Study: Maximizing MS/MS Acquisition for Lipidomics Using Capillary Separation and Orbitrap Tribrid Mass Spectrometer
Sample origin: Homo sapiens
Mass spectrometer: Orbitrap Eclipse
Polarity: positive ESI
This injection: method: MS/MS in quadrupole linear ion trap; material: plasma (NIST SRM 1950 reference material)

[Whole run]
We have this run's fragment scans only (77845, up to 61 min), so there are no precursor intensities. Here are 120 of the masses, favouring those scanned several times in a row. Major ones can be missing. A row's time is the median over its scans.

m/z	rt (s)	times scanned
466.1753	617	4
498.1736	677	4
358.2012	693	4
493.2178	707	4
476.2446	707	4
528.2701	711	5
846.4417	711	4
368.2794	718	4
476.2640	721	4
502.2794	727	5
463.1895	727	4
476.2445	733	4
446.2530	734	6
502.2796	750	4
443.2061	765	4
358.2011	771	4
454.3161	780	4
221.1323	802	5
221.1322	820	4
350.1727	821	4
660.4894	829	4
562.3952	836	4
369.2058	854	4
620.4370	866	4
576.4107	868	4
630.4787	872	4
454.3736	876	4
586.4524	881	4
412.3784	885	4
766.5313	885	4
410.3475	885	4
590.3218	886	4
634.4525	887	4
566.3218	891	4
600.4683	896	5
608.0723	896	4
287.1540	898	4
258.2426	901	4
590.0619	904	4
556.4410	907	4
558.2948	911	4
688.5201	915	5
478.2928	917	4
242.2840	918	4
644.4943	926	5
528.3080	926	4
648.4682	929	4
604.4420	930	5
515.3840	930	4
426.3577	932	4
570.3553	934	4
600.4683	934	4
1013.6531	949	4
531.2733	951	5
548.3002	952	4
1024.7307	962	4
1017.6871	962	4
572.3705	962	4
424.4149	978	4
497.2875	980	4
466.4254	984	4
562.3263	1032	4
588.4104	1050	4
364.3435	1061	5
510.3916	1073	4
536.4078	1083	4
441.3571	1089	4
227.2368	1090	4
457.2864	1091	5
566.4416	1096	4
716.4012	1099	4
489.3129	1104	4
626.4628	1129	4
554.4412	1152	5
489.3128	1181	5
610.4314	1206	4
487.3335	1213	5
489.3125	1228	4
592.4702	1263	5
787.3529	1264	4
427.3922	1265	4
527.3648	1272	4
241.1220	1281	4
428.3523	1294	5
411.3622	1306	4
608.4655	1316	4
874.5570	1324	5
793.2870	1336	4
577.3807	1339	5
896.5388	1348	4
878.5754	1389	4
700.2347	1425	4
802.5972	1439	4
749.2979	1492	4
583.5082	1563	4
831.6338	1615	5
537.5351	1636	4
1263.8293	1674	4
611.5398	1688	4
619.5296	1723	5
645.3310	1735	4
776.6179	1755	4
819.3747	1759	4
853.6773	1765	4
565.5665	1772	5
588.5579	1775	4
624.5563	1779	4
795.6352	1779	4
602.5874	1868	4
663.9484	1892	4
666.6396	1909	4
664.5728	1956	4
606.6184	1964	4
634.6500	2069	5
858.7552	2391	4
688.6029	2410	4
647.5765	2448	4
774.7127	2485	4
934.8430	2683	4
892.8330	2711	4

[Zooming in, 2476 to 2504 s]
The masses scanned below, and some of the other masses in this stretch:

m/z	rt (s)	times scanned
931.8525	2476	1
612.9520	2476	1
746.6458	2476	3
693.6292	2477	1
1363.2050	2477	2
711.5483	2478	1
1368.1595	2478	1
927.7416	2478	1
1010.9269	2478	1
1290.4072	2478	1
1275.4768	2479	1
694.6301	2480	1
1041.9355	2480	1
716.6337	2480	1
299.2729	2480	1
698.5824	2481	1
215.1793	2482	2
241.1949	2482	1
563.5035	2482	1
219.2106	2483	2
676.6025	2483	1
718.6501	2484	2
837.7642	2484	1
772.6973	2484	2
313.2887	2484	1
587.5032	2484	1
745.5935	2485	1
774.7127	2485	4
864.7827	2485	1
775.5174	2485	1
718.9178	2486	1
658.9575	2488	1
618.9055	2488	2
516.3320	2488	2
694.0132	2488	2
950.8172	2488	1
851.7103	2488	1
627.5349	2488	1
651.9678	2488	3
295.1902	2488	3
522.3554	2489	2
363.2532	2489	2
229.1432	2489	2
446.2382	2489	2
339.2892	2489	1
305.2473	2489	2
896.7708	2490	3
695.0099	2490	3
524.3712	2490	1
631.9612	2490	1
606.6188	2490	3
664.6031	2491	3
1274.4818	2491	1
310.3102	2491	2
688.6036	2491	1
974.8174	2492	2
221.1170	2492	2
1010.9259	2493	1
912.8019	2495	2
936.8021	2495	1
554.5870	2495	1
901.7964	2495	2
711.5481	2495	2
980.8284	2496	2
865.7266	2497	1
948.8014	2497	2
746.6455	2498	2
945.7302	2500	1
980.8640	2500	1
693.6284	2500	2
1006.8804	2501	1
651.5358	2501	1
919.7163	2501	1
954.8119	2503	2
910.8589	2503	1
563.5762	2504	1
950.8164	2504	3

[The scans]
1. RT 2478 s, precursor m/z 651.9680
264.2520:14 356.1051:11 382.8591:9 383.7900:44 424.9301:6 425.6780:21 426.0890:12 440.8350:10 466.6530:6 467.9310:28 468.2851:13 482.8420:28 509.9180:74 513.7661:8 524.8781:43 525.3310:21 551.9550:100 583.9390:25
Reads as inorganic or metal-containing ion. Confidence 0.65.

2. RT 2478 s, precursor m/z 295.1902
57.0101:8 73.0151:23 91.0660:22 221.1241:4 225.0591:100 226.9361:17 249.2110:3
Reads as siloxane background ion. This scan alone may not settle the call. Confidence 0.93.

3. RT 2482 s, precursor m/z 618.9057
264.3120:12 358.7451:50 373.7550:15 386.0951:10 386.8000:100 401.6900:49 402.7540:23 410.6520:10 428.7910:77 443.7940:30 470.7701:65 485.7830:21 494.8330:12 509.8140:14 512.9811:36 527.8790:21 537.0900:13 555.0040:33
Reads as inorganic or metal-containing ion. Confidence 0.65.

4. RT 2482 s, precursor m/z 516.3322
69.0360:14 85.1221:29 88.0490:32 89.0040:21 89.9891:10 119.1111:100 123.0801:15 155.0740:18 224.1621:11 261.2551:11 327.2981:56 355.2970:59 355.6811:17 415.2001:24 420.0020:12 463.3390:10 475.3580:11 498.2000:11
No confident match or formula.

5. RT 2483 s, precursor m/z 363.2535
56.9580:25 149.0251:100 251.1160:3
Ion formula probably C22H35O4+. Some main peaks are unassigned, so the spectrum may be mixed.

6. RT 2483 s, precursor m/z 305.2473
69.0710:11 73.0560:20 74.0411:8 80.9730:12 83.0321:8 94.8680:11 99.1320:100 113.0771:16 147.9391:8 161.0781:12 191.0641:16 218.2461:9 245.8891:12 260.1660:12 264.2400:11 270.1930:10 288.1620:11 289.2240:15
Ion formula probably C20H33O2+. Some main peaks are unassigned, so the spectrum may be mixed.

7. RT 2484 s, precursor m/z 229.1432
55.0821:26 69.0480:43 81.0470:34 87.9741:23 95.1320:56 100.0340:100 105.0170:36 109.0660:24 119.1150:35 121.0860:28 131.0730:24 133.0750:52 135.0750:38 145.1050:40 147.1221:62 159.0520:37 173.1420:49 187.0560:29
Ion formula probably C12H21O4+. Another ion of the same compound would help confirm this. Some main peaks are unassigned, so the spectrum may be mixed.

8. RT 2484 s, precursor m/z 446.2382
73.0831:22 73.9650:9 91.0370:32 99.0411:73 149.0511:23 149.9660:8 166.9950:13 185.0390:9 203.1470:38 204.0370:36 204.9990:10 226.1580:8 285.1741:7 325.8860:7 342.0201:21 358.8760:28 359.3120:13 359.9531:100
Ion formula probably C21H36NO9+. Some main peaks are unassigned, so the spectrum may be mixed.

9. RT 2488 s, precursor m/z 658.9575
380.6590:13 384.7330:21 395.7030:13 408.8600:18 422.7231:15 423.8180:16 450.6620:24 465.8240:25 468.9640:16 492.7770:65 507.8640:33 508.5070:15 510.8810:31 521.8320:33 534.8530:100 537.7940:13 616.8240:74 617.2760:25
Reads as inorganic or metal-containing ion. Confidence 0.65.

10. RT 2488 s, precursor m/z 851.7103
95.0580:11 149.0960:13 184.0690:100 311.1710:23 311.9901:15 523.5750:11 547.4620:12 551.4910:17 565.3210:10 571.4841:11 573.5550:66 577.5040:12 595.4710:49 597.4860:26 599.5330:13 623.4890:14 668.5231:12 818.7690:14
Ion formula C53H96NaO6+; adduct and structure open. Another ion of the same compound would help confirm this.

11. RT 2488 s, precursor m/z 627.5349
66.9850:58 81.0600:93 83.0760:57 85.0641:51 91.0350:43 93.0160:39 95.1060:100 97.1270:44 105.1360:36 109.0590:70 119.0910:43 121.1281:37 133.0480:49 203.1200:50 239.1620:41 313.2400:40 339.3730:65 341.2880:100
Ion formula probably C41H71O4+.

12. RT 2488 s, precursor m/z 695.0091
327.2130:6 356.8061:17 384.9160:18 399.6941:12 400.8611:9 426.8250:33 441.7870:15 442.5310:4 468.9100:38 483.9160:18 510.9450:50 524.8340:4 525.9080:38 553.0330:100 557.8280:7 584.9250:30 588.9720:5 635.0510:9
Reads as inorganic or metal-containing ion. Confidence 0.65.

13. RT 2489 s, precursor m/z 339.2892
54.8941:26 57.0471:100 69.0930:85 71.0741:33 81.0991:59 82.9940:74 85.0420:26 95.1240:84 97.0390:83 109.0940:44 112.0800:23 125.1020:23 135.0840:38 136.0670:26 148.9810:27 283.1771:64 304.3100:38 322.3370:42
Unknown.

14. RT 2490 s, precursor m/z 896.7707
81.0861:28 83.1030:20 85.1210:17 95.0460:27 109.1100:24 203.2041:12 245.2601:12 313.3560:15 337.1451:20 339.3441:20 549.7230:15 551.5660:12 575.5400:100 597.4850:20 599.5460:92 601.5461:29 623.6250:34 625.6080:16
Ion formula C57H102NO6+; adduct and structure open.

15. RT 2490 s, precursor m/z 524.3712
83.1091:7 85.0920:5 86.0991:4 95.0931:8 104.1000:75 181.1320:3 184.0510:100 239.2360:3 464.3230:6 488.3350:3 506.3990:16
Ion formula probably C26H55NO7P+. Confidence 0.85. Class: Glycerophospholipids.

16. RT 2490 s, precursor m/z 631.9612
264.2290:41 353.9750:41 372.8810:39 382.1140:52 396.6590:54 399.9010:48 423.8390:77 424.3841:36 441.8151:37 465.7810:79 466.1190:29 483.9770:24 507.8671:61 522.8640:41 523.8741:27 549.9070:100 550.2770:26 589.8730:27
Reads as inorganic or metal-containing ion. Confidence 0.65.

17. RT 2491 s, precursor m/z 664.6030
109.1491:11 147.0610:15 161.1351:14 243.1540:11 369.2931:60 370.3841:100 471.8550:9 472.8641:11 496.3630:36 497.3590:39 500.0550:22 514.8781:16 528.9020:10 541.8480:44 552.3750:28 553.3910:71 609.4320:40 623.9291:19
Ion formula probably C45H78NO2+. This scan alone may not settle the call. Some main peaks are unassigned, so the spectrum may be mixed.

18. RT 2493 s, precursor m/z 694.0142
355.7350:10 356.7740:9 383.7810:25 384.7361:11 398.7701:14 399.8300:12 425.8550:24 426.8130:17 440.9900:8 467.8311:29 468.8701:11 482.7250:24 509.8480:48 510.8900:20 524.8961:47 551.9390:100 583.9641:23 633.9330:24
Reads as inorganic or metal-containing ion. Confidence 0.65.

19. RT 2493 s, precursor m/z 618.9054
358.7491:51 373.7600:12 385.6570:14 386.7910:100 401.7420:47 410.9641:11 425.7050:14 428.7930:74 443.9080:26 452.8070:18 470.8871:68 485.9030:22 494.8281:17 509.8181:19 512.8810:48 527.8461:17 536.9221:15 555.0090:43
Reads as inorganic or metal-containing ion. Confidence 0.65.

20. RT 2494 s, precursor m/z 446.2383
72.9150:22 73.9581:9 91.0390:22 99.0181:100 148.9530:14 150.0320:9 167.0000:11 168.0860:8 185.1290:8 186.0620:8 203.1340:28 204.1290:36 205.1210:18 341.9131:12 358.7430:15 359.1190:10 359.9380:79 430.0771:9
No annotation.

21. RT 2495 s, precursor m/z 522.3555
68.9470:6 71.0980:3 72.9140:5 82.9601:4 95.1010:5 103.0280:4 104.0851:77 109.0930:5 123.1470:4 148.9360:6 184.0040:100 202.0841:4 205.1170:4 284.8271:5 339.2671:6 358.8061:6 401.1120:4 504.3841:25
Ion formula probably C26H53NO7P+. This scan alone may not settle the call.

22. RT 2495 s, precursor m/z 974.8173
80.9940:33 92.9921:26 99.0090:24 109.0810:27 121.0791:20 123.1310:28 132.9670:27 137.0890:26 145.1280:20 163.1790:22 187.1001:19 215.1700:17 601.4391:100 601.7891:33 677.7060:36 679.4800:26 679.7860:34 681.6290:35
Ion formula probably C63H108NO6+.

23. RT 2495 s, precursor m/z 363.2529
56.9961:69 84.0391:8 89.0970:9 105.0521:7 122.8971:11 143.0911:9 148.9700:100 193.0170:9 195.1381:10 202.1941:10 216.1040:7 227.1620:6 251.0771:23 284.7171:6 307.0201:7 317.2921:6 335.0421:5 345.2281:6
Ion formula probably C22H35O4+.

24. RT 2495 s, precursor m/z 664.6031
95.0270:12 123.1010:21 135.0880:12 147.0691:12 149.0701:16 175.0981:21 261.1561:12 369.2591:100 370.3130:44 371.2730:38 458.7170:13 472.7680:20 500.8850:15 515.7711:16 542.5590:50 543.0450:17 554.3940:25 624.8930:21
Ion formula probably C45H78NO2+. This scan alone may not settle the call. Some main peaks are unassigned, so the spectrum may be mixed.

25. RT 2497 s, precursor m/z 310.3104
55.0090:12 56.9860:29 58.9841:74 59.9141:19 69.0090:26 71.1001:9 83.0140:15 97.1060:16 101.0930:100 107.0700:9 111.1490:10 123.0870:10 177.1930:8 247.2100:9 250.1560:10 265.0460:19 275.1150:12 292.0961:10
Ion formula probably C20H40NO+. Some main peaks are unassigned, so the spectrum may be mixed.

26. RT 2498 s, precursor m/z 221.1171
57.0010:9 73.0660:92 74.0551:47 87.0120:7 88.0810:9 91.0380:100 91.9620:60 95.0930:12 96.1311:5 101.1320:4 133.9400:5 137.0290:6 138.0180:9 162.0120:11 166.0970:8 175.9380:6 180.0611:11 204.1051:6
Ion formula probably C13H17O3+.

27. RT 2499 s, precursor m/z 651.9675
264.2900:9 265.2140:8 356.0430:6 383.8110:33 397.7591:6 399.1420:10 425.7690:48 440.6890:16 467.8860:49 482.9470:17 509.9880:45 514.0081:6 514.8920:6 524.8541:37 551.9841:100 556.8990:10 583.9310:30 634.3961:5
Reads as inorganic or metal-containing ion. Confidence 0.65.

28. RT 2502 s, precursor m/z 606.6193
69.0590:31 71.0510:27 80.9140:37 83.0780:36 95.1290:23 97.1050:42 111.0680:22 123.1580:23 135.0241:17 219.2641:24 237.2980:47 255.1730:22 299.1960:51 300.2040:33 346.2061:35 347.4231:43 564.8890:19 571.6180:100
No annotation.

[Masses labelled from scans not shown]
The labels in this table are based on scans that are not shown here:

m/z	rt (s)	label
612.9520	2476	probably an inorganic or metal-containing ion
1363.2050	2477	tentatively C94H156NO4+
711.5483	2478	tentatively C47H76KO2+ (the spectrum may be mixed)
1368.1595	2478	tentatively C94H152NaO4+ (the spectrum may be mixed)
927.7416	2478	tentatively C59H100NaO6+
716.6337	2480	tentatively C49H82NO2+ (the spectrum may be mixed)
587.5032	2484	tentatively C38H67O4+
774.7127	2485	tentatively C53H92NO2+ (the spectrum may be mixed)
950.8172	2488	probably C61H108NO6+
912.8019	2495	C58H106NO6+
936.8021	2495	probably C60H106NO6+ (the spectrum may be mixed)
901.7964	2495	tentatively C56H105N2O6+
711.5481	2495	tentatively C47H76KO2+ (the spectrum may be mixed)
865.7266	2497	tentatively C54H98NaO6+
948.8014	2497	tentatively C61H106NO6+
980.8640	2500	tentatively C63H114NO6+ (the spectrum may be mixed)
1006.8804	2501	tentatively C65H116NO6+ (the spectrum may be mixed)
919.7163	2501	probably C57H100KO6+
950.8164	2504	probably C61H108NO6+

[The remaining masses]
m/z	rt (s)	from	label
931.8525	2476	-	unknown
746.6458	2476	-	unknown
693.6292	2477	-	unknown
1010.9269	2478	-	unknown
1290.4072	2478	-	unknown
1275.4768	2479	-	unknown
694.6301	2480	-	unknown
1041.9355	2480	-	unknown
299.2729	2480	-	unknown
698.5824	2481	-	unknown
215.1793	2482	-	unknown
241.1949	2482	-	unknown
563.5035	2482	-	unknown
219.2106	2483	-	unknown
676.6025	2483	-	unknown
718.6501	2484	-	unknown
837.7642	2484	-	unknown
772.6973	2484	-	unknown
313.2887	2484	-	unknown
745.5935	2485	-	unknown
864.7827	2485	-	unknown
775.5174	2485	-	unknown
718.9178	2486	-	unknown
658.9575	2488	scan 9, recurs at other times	probably an inorganic or metal-containing ion (perhaps background, or a peak's tail)
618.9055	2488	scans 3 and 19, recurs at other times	probably an inorganic or metal-containing ion (perhaps background, or a peak's tail)
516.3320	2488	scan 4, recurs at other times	unknown (perhaps background, or a peak's tail)
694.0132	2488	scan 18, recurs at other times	probably an inorganic or metal-containing ion (perhaps background, or a peak's tail)
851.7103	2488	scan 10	probably C53H96NaO6+
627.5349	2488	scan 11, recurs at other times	tentatively C41H71O4+ (perhaps background, or a peak's tail)
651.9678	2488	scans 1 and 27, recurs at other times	probably an inorganic or metal-containing ion (perhaps background, or a peak's tail)
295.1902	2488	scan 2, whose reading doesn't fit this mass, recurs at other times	unknown (perhaps background, or a peak's tail)
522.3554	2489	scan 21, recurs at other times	tentatively C26H53NO7P+ (perhaps background, or a peak's tail)
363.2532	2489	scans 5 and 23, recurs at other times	tentatively C22H35O4+ (the spectrum may be mixed) (perhaps background, or a peak's tail)
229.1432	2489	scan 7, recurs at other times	tentatively C12H21O4+ (the spectrum may be mixed) (perhaps background, or a peak's tail)
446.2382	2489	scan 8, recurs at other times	tentatively C21H36NO9+ (the spectrum may be mixed) (perhaps background, or a peak's tail)
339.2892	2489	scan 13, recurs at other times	unknown (perhaps background, or a peak's tail)
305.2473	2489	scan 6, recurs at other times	tentatively C20H33O2+ (the spectrum may be mixed) (perhaps background, or a peak's tail)
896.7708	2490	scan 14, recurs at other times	probably C57H102NO6+ (perhaps background, or a peak's tail)
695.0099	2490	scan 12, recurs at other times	probably an inorganic or metal-containing ion (perhaps background, or a peak's tail)
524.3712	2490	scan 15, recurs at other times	tentatively C26H55NO7P+ (perhaps background, or a peak's tail)
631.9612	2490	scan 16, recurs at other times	probably an inorganic or metal-containing ion (perhaps background, or a peak's tail)
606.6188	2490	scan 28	unknown
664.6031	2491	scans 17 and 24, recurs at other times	tentatively C45H78NO2+ (the spectrum may be mixed) (perhaps background, or a peak's tail)
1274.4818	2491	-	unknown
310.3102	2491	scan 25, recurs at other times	tentatively C20H40NO+ (the spectrum may be mixed) (perhaps background, or a peak's tail)
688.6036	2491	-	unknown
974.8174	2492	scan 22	tentatively C63H108NO6+
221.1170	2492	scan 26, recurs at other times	tentatively C13H17O3+ (perhaps background, or a peak's tail)
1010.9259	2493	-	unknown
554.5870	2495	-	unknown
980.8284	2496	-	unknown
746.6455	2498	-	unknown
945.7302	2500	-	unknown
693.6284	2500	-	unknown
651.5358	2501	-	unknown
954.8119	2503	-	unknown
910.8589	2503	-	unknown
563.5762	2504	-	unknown